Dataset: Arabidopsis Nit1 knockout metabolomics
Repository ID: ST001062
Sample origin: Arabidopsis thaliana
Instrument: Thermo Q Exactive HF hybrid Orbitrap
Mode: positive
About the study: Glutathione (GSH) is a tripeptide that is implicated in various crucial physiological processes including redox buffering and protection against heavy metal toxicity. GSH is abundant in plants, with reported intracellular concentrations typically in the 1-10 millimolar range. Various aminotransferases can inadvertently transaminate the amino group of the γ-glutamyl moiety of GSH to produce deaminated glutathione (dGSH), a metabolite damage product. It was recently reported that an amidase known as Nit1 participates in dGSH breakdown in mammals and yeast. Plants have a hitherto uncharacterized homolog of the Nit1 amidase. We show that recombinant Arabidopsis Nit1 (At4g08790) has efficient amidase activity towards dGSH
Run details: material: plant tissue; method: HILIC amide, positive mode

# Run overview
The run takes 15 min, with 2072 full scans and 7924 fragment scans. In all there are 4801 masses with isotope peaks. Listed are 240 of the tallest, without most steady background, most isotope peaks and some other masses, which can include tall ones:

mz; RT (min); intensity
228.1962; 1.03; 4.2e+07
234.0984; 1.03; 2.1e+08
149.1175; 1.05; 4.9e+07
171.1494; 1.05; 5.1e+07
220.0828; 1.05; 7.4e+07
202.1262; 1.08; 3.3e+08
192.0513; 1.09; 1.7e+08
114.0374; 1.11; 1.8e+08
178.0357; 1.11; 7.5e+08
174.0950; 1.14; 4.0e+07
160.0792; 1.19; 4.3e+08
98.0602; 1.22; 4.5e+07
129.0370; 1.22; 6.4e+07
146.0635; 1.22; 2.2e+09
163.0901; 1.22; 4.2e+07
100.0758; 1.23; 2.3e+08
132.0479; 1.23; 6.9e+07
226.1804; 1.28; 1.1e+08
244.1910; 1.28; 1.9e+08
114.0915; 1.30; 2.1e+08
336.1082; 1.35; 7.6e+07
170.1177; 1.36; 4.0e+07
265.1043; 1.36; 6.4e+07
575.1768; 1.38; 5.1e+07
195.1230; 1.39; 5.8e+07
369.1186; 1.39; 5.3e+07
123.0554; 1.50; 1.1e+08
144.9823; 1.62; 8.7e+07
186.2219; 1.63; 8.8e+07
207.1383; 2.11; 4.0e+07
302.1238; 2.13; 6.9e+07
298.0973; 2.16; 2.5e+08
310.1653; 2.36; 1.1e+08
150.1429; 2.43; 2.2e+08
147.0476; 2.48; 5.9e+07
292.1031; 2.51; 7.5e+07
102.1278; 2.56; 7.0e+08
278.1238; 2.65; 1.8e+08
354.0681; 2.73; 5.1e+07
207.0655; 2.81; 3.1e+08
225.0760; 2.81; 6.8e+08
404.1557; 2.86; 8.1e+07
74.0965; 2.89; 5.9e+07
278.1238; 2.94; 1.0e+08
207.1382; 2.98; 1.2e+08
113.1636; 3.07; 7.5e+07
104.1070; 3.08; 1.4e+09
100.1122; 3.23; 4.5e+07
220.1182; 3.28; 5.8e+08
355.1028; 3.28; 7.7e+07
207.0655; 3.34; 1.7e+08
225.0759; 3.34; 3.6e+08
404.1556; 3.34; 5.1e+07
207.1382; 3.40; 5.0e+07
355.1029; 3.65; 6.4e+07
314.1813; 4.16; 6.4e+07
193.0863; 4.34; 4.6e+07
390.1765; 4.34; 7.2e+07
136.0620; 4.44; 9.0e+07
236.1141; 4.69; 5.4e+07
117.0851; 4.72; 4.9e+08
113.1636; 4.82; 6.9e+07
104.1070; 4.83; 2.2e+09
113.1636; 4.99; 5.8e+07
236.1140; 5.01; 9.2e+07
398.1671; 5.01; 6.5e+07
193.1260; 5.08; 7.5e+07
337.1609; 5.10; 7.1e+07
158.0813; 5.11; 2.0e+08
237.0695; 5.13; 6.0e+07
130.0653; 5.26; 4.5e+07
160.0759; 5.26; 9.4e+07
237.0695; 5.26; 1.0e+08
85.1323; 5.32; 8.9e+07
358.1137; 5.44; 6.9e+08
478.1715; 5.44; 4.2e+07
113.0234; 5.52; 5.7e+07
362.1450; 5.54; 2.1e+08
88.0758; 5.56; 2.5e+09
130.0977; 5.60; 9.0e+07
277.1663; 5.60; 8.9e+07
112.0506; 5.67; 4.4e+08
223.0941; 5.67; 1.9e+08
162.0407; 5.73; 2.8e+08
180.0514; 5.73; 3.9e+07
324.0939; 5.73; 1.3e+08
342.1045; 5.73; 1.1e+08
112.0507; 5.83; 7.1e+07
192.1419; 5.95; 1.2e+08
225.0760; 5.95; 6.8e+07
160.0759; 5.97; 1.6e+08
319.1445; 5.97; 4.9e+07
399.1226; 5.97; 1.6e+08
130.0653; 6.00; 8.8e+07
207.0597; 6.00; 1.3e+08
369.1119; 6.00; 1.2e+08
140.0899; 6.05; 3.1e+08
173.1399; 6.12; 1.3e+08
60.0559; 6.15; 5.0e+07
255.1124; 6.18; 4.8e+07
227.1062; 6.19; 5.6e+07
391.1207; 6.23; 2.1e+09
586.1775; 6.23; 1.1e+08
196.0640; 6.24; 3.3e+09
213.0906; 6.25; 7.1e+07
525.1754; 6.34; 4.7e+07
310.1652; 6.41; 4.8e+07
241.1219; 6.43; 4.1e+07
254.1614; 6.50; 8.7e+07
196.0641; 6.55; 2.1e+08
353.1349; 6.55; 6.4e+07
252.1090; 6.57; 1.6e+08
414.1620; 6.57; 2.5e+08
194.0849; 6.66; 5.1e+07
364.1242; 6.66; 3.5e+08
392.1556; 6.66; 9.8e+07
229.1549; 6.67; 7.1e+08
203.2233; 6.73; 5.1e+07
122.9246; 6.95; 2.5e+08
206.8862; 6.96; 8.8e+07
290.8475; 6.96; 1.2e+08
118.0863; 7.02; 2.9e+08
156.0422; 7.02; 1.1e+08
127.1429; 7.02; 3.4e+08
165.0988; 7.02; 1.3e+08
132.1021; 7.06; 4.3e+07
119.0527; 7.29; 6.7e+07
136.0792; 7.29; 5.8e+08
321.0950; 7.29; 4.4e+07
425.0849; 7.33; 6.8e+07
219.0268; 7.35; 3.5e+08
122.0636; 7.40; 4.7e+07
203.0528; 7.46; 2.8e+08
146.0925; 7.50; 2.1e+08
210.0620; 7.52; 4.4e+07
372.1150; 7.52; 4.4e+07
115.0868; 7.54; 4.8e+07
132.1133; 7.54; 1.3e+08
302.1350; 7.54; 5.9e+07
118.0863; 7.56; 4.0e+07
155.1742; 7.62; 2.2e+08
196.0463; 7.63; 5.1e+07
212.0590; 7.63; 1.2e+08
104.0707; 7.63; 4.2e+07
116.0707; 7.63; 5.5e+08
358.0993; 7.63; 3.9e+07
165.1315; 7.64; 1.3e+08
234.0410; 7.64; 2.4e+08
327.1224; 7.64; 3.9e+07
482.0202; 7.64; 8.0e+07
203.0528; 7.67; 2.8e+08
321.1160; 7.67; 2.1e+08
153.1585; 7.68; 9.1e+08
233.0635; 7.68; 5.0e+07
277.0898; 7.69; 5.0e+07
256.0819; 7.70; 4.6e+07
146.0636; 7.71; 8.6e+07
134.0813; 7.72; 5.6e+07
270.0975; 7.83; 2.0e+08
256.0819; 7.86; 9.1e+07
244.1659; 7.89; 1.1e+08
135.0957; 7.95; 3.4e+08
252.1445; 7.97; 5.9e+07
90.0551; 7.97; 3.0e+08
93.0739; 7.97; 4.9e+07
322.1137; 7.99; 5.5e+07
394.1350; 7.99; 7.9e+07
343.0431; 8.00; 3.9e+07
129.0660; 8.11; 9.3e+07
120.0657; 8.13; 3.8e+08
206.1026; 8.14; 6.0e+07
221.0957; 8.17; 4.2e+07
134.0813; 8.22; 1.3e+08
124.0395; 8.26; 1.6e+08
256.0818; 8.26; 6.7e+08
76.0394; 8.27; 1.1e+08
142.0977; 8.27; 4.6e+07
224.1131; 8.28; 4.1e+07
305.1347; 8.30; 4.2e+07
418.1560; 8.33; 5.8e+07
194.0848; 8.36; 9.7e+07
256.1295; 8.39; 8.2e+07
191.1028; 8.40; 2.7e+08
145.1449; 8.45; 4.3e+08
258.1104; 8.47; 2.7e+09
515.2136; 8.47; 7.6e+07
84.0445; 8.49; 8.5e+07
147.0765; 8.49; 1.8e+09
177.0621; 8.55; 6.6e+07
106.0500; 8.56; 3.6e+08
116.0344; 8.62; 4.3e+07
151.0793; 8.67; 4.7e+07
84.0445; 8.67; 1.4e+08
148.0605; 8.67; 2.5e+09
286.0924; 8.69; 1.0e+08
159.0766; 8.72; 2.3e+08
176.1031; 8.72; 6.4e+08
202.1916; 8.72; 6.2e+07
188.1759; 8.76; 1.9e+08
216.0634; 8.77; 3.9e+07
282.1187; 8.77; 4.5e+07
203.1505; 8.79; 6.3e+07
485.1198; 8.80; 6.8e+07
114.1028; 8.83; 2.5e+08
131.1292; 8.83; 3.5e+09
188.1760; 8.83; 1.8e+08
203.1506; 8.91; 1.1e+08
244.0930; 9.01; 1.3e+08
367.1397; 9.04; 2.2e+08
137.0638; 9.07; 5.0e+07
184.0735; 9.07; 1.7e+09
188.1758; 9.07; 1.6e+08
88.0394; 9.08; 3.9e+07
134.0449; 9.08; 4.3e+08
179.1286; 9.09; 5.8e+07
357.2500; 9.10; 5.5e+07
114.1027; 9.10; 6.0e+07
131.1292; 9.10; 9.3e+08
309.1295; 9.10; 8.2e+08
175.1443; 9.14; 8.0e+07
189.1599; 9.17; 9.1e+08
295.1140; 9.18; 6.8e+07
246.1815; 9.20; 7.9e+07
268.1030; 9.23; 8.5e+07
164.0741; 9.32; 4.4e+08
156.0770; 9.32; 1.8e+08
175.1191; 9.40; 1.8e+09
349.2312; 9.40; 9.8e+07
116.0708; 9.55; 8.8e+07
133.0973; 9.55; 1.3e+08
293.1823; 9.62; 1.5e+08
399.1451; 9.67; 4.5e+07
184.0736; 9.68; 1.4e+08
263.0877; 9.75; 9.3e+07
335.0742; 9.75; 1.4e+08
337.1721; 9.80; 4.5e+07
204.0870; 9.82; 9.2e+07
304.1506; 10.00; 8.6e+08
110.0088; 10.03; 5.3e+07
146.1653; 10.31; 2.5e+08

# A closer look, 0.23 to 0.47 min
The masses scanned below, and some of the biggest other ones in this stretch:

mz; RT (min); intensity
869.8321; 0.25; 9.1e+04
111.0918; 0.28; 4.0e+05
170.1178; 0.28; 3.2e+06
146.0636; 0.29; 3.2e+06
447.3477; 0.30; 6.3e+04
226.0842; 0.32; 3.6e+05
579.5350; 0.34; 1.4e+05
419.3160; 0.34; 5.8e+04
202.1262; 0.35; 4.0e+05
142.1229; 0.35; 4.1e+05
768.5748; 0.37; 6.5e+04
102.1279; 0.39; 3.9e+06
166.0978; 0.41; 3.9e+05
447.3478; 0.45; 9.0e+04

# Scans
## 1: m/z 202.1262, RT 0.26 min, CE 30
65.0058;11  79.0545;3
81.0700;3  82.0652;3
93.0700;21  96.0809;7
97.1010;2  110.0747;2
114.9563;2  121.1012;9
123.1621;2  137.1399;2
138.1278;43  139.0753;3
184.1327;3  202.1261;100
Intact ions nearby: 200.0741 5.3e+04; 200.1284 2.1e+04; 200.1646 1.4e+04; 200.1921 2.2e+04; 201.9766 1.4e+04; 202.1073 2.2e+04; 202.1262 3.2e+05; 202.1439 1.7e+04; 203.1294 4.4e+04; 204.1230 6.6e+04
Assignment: 9-methanesulfinylnonanenitrile, C[S+]([O-])CCCCCCCCC#N or a close isomer (C10H19NOS, [M+H]+). Confidence 0.91.
Peak assignments: 202.1261 C10H20NOS+ (precursor); 138.1278 C9H16N+ (CH4OS lost); 121.1012 C9H13+; 97.1010 C7H13+; 96.0809 C6H10N+; 93.0700 C7H9+; 82.0652 C5H8N+; 81.0700 C6H9+; 79.0545 C6H7+; 65.0058 CH5OS+
Structure candidates for C10H19NOS [M+H]+, most likely first: 9-methanesulfinylnonanenitrile, C[S+]([O-])CCCCCCCCC#N: 0.46; other: 0.54

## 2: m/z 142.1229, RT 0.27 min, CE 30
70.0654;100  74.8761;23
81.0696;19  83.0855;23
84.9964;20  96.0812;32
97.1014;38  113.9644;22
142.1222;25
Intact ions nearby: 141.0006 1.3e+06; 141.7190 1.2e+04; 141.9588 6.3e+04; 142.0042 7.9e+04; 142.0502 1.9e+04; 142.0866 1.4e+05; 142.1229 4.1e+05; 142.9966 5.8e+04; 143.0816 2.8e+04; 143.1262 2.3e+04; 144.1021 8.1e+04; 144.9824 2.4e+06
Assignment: Composition C8H16NO+; not identified further. Confidence 1.00.
Peak assignments: 142.1222 C8H16NO+ (precursor); 97.1014 C7H13+ (CH3NO lost); 96.0812 C6H10N+ (C2H6O lost); 83.0855 C6H11+ (C2H5NO lost); 81.0696 C6H9+ (C2H7NO lost); 70.0654 C4H8N+ (C4H8O lost)
Structure candidates for C8H17NO2 [M+H-H2O]+, most likely first: Pregabalin, CC(C)CC(CN)CC(=O)O: 0.18; other: 0.82

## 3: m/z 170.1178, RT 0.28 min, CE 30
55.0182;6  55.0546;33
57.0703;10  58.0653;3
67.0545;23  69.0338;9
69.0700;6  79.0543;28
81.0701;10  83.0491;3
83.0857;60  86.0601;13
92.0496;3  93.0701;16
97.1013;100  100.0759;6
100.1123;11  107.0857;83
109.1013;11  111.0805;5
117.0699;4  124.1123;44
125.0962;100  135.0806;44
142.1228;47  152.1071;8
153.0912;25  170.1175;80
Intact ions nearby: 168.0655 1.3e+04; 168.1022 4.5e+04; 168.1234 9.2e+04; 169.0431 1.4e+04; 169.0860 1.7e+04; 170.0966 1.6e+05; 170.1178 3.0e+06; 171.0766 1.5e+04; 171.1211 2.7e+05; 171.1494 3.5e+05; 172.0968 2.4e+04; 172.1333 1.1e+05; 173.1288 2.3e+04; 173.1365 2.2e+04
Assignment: Composition C9H16NO2+; not identified further. Confidence 1.00.
Peak assignments: 170.1175 C9H16NO2+ (precursor); 153.0912 C9H13O2+ (NH3 lost); 152.1071 C9H14NO+ (H2O lost); 142.1228 C8H16NO+ (CO lost); 135.0806 C9H11O+ (H2O + NH3 lost); 125.0962 C8H13O+ (CH3NO lost); 124.1123 C8H14N+ (CH2O2 lost); 117.0699 C9H9+ (2 H2O + NH3 lost); 111.0805 C7H11O+ (C2H5NO lost); 109.1013 C8H13+ (CH3NO2 lost); 107.0857 C8H11+ (CH5NO2 lost); 100.1123 C6H14N+ (C3H2O2 lost); 100.0759 C5H10NO+ (C4H6O lost); 97.1013 C7H13+ (C2H3NO2 lost); 93.0701 C7H9+ (C2H7NO2 lost); 86.0601 C4H8NO+ (C5H8O lost); 83.0857 C6H11+ (C3H5NO2 lost); 81.0701 C6H9+ (C3H7NO2 lost); 79.0543 C6H7+ (C3H9NO2 lost); 69.0700 C5H9+; 69.0338 C4H5O+; 67.0545 C5H7+; 57.0703 C4H9+; 55.0546 C4H7+; 55.0182 C3H3O+

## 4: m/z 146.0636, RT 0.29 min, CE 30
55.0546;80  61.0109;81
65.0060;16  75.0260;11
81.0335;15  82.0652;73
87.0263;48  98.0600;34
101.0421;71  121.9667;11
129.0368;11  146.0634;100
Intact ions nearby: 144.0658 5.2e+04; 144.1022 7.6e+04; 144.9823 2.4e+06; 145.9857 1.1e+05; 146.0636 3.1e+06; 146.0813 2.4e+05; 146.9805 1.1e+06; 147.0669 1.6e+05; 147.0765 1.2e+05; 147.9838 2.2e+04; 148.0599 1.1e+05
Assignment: Composition C6H12NOS+; not identified further. Confidence 1.00. Likely class: Sulfoxides.
Peak assignments: 146.0634 C6H12NOS+ (precursor); 129.0368 C6H9OS+ (NH3 lost); 101.0421 C5H9S+ (CH3NO lost); 98.0600 C5H8NO+ (CH4S lost); 87.0263 C4H7S+ (C2H5NO lost); 82.0652 C5H8N+ (CH4OS lost); 81.0335 C5H5O+; 75.0260 C3H7S+ (C3H5NO lost); 65.0060 CH5OS+ (C5H7N lost); 61.0109 C2H5S+ (C4H7NO lost); 55.0546 C4H7+ (C2H5NOS lost)

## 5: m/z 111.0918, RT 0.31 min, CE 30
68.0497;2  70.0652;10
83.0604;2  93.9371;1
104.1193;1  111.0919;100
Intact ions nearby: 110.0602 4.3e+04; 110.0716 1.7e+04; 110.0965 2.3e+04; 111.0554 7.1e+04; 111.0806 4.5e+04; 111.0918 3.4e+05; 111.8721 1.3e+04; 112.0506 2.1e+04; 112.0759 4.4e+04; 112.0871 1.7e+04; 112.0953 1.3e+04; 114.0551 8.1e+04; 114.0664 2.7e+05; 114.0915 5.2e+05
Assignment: Composition C6H11N2+; not identified further. Confidence 0.99.
Peak assignments: 111.0919 C6H11N2+ (precursor); 83.0604 C4H7N2+ (C2H4 lost); 70.0652 C4H8N+ (C2H3N lost); 68.0497 C4H6N+ (C2H5N lost)

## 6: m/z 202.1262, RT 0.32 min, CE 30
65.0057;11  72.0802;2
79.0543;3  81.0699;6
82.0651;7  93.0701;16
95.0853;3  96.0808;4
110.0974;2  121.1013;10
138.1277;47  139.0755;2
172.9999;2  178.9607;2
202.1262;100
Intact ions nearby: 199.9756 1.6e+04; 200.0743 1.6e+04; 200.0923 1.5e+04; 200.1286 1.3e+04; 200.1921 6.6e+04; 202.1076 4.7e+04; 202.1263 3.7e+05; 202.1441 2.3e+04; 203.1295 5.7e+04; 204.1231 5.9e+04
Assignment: [M+H]+ of C10H19NOS. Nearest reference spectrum 9-methanesulfinylnonanenitrile, CS(=O)CCCCCCCCC#N; the fit is partial, so an isomer is as likely.
Peak assignments: 202.1262 C10H20NOS+ (precursor); 138.1277 C9H16N+ (CH4OS lost); 121.1013 C9H13+; 96.0808 C6H10N+; 95.0853 C7H11+; 93.0701 C7H9+; 82.0651 C5H8N+; 81.0699 C6H9+; 79.0543 C6H7+

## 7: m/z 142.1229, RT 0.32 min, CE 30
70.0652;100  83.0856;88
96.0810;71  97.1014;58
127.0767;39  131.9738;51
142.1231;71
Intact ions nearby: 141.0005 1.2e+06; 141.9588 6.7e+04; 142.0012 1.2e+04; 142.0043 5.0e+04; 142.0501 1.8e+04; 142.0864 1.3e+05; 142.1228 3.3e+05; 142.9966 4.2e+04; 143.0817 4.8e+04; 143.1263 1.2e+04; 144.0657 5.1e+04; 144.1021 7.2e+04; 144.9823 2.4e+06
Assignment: Composition C8H16NO+; not identified further. Confidence 1.00.
Peak assignments: 142.1231 C8H16NO+ (precursor); 97.1014 C7H13+ (CH3NO lost); 96.0810 C6H10N+ (C2H6O lost); 83.0856 C6H11+ (C2H5NO lost); 70.0652 C4H8N+ (C4H8O lost)

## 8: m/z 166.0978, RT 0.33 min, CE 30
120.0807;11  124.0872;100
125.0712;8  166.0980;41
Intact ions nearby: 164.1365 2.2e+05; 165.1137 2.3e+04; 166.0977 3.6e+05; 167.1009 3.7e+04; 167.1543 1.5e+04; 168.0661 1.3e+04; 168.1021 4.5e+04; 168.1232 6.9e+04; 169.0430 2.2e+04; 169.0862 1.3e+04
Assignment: Ion C8H12N3O+, likely [M+H]+ of C8H11N3O; structure open. Confidence 0.86.
Peak assignments: 166.0980 C8H12N3O+ (precursor); 125.0712 C6H9N2O+ (C2H3N lost); 124.0872 C6H10N3+ (C2H2O lost)

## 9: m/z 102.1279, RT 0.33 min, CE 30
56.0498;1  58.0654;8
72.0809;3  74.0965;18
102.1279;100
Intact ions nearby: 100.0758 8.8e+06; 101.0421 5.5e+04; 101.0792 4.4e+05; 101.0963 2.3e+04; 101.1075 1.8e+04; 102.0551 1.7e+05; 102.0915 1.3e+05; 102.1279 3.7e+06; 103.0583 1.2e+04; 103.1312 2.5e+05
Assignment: Ion C6H16N+, likely [M+H]+ of C6H15N; structure open. Confidence 0.92. Likely class: Organonitrogen compounds.
Peak assignments: 102.1279 C6H16N+ (precursor); 74.0965 C4H12N+ (C2H4 lost); 72.0809 C4H10N+ (C2H6 lost); 58.0654 C3H8N+ (C3H8 lost)
Structure candidates for C6H15N [M+H]+, most likely first: Triethylamine, CCN(CC)CC: 0.45; other: 0.55

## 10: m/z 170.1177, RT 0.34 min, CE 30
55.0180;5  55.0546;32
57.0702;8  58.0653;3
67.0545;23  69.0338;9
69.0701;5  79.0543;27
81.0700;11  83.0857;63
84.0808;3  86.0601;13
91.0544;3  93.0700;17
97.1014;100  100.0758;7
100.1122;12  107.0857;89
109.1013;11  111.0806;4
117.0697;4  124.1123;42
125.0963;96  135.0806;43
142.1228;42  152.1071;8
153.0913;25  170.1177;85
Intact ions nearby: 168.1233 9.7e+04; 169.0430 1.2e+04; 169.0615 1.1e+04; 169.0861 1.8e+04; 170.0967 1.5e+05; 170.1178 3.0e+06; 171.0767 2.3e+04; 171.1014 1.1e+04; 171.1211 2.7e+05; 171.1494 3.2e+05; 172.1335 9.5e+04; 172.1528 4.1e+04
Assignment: Composition C9H16NO2+; not identified further. Confidence 1.00.
Peak assignments: 170.1177 C9H16NO2+ (precursor); 153.0913 C9H13O2+ (NH3 lost); 152.1071 C9H14NO+ (H2O lost); 142.1228 C8H16NO+ (CO lost); 135.0806 C9H11O+ (H2O + NH3 lost); 125.0963 C8H13O+ (CH3NO lost); 124.1123 C8H14N+ (CH2O2 lost); 111.0806 C7H11O+ (C2H5NO lost); 109.1013 C8H13+ (CH3NO2 lost); 107.0857 C8H11+ (CH5NO2 lost); 100.1122 C6H14N+ (C3H2O2 lost); 100.0758 C5H10NO+ (C4H6O lost); 97.1014 C7H13+ (C2H3NO2 lost); 93.0700 C7H9+ (C2H7NO2 lost); 86.0601 C4H8NO+ (C5H8O lost); 83.0857 C6H11+ (C3H5NO2 lost); 81.0700 C6H9+ (C3H7NO2 lost); 79.0543 C6H7+ (C3H9NO2 lost); 69.0701 C5H9+; 69.0338 C4H5O+; 67.0545 C5H7+; 57.0702 C4H9+; 55.0546 C4H7+; 55.0180 C3H3O+

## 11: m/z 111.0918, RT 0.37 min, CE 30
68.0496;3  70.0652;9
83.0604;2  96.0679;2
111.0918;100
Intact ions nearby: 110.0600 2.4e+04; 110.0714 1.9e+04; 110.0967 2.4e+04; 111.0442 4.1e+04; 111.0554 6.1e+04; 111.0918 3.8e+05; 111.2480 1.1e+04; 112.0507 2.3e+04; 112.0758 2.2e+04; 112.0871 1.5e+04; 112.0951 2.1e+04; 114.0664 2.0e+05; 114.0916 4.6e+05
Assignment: Composition C6H11N2+; not identified further. Confidence 0.99.
Peak assignments: 111.0918 C6H11N2+ (precursor); 83.0604 C4H7N2+ (C2H4 lost); 70.0652 C4H8N+ (C2H3N lost); 68.0496 C4H6N+ (C2H5N lost)

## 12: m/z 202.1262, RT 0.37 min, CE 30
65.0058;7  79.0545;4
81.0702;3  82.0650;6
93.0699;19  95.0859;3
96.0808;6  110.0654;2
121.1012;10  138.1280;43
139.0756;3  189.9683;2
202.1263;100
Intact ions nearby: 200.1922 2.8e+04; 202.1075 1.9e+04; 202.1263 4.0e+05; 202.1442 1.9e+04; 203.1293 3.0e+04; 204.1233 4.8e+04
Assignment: C10H19NOS, seen as [M+H]+. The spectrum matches 9-methanesulfinylnonanenitrile, CS(=O)CCCCCCCCC#N (MSI level 2).
Peak assignments: 202.1263 C10H20NOS+ (precursor); 138.1280 C9H16N+ from *CCCCCCCCC#N; 121.1012 C9H13+; 96.0808 C6H10N+ from *CCCCCC#N; 95.0859 C7H11+; 93.0699 C7H9+; 82.0650 C5H8N+ from *CCCCC#N; 81.0702 C6H9+; 79.0545 C6H7+

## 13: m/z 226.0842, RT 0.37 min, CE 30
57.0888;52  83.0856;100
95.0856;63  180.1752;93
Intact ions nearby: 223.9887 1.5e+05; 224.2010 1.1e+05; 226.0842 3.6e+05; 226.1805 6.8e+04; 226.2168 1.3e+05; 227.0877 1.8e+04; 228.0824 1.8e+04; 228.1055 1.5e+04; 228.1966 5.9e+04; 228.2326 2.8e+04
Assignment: Ion C9H17KNO3+, likely [M+K]+ of C9H17NO3; structure open. Confidence 0.91. Likely class: Fatty Acyls. Another ion of the same compound would help confirm this.
Peak assignments: 95.0856 C7H11+; 83.0856 C6H11+

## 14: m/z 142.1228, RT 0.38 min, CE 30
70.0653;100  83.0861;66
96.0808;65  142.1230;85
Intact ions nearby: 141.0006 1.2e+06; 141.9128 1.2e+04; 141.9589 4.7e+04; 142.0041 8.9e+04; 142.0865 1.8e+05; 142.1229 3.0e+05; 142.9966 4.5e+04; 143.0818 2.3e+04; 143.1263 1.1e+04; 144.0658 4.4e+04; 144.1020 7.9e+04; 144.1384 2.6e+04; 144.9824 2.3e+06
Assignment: Composition C8H16NO+; not identified further. Confidence 1.00.
Peak assignments: 142.1230 C8H16NO+ (precursor); 96.0808 C6H10N+ (C2H6O lost); 83.0861 C6H11+ (C2H5NO lost); 70.0653 C4H8N+ (C4H8O lost)
Structure candidates for C8H17NO2 [M+H-H2O]+, most likely first: Pregabalin, CC(C)CC(CN)CC(=O)O: 0.18; other: 0.82

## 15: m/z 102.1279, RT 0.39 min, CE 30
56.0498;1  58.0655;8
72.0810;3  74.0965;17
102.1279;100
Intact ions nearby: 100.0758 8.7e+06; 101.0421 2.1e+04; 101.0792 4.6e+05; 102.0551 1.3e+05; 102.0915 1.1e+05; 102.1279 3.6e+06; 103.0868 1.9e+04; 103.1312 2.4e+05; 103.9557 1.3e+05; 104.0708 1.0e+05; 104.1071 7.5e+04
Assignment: Ion C6H16N+, likely [M+H]+ of C6H15N; structure open. Confidence 0.92. Likely class: Organonitrogen compounds.
Peak assignments: 102.1279 C6H16N+ (precursor); 74.0965 C4H12N+ (C2H4 lost); 72.0810 C4H10N+ (C2H6 lost); 58.0655 C3H8N+ (C3H8 lost)
Structure candidates for C6H15N [M+H]+, most likely first: Triethylamine, CCN(CC)CC: 0.45; other: 0.55

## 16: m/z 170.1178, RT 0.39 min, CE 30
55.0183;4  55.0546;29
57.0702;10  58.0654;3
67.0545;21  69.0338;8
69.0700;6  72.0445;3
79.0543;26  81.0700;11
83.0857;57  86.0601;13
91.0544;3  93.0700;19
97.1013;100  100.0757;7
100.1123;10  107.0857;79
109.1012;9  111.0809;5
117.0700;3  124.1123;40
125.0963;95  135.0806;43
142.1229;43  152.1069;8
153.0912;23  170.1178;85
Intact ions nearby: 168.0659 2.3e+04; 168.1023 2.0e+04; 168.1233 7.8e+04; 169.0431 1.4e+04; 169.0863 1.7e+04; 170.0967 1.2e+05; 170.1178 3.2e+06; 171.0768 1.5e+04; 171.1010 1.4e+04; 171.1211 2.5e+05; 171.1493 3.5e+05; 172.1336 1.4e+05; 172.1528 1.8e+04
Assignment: Composition C9H16NO2+; not identified further. Confidence 1.00.
Peak assignments: 170.1178 C9H16NO2+ (precursor); 153.0912 C9H13O2+ (NH3 lost); 152.1069 C9H14NO+ (H2O lost); 142.1229 C8H16NO+ (CO lost); 135.0806 C9H11O+ (H2O + NH3 lost); 125.0963 C8H13O+ (CH3NO lost); 124.1123 C8H14N+ (CH2O2 lost); 111.0809 C7H11O+ (C2H5NO lost); 109.1012 C8H13+ (CH3NO2 lost); 107.0857 C8H11+ (CH5NO2 lost); 100.1123 C6H14N+ (C3H2O2 lost); 100.0757 C5H10NO+ (C4H6O lost); 97.1013 C7H13+ (C2H3NO2 lost); 93.0700 C7H9+ (C2H7NO2 lost); 86.0601 C4H8NO+ (C5H8O lost); 83.0857 C6H11+ (C3H5NO2 lost); 81.0700 C6H9+ (C3H7NO2 lost); 79.0543 C6H7+ (C3H9NO2 lost); 69.0700 C5H9+; 69.0338 C4H5O+; 67.0545 C5H7+; 57.0702 C4H9+; 55.0546 C4H7+; 55.0183 C3H3O+

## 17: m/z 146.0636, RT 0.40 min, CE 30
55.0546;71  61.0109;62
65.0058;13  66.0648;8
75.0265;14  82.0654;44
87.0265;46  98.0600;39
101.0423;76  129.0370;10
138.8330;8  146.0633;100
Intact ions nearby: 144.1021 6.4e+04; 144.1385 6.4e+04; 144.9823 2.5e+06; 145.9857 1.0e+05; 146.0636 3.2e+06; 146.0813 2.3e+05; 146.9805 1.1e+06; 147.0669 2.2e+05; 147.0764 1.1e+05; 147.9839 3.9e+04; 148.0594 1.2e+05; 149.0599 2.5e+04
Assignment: Composition C6H12NOS+; not identified further. Confidence 1.00. Likely class: Sulfoxides.
Peak assignments: 146.0633 C6H12NOS+ (precursor); 129.0370 C6H9OS+ (NH3 lost); 101.0423 C5H9S+ (CH3NO lost); 98.0600 C5H8NO+ (CH4S lost); 87.0265 C4H7S+ (C2H5NO lost); 82.0654 C5H8N+ (CH4OS lost); 75.0265 C3H7S+ (C3H5NO lost); 65.0058 CH5OS+ (C5H7N lost); 61.0109 C2H5S+ (C4H7NO lost); 55.0546 C4H7+ (C2H5NOS lost)

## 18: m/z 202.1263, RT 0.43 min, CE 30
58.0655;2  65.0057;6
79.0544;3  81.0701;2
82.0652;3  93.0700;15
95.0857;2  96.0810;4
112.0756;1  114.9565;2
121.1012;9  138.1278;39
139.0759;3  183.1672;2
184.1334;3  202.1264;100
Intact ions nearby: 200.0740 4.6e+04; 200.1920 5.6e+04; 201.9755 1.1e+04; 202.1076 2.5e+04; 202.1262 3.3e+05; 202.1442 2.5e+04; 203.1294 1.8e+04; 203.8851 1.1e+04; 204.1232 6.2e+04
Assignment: C10H19NOS, [M+H]+: 9-methanesulfinylnonanenitrile or an isomer (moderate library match). CS(=O)CCCCCCCCC#N. Class: Organosulfur compounds > Sulfoxides.
Peak assignments: 202.1264 C10H20NOS+ (precursor); 138.1278 C9H16N+ (CH4OS lost); 121.1012 C9H13+; 96.0810 C6H10N+; 95.0857 C7H11+; 93.0700 C7H9+; 82.0652 C5H8N+; 81.0701 C6H9+; 79.0544 C6H7+

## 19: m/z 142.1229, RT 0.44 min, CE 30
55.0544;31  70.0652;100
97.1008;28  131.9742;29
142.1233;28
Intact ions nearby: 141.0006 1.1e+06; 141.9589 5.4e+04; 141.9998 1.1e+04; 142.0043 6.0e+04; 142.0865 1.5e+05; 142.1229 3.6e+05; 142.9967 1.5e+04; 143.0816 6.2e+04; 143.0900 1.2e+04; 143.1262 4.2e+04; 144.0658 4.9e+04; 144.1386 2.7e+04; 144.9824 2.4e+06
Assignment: Composition C8H16NO+; not identified further. Confidence 0.98.
Peak assignments: 142.1233 C8H16NO+ (precursor); 97.1008 C7H13+ (CH3NO lost); 70.0652 C4H8N+ (C4H8O lost); 55.0544 C4H7+ (C4H9NO lost)

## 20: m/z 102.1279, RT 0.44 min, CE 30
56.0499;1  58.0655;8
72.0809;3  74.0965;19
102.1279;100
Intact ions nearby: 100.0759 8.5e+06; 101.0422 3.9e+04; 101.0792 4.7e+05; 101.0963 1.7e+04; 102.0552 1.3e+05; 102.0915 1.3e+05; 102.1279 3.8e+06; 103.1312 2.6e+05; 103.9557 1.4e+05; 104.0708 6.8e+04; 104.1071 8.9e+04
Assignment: Ion C6H16N+, likely [M+H]+ of C6H15N; structure open. Confidence 0.92.
Peak assignments: 102.1279 C6H16N+ (precursor); 74.0965 C4H12N+ (C2H4 lost); 72.0809 C4H10N+ (C2H6 lost); 58.0655 C3H8N+ (C3H8 lost)
Structure candidates for C6H15N [M+H]+, most likely first: Triethylamine, CCN(CC)CC: 0.45; other: 0.55

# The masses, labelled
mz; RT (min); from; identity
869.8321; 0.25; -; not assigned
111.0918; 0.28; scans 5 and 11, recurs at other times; C6H11N2+ (perhaps background, or a peak's tail)
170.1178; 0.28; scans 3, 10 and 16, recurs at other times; C9H16NO2+ (perhaps background, or a peak's tail)
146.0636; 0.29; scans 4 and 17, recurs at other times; C6H12NOS+ (perhaps background, or a peak's tail)
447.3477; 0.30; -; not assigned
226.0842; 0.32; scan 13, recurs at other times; probably C9H17NO3 [M+K]+ (perhaps background, or a peak's tail)
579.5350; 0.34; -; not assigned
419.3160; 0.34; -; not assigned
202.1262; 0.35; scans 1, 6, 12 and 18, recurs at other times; 9-methanesulfinylnonanenitrile or an isomer, C10H19NOS [M+H]+ (perhaps background, or a peak's tail)
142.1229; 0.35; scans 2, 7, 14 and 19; C8H16NO+
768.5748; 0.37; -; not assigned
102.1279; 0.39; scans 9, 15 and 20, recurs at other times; probably C6H15N [M+H]+ (perhaps background, or a peak's tail)
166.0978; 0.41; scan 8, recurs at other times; probably C8H11N3O [M+H]+ (perhaps background, or a peak's tail)
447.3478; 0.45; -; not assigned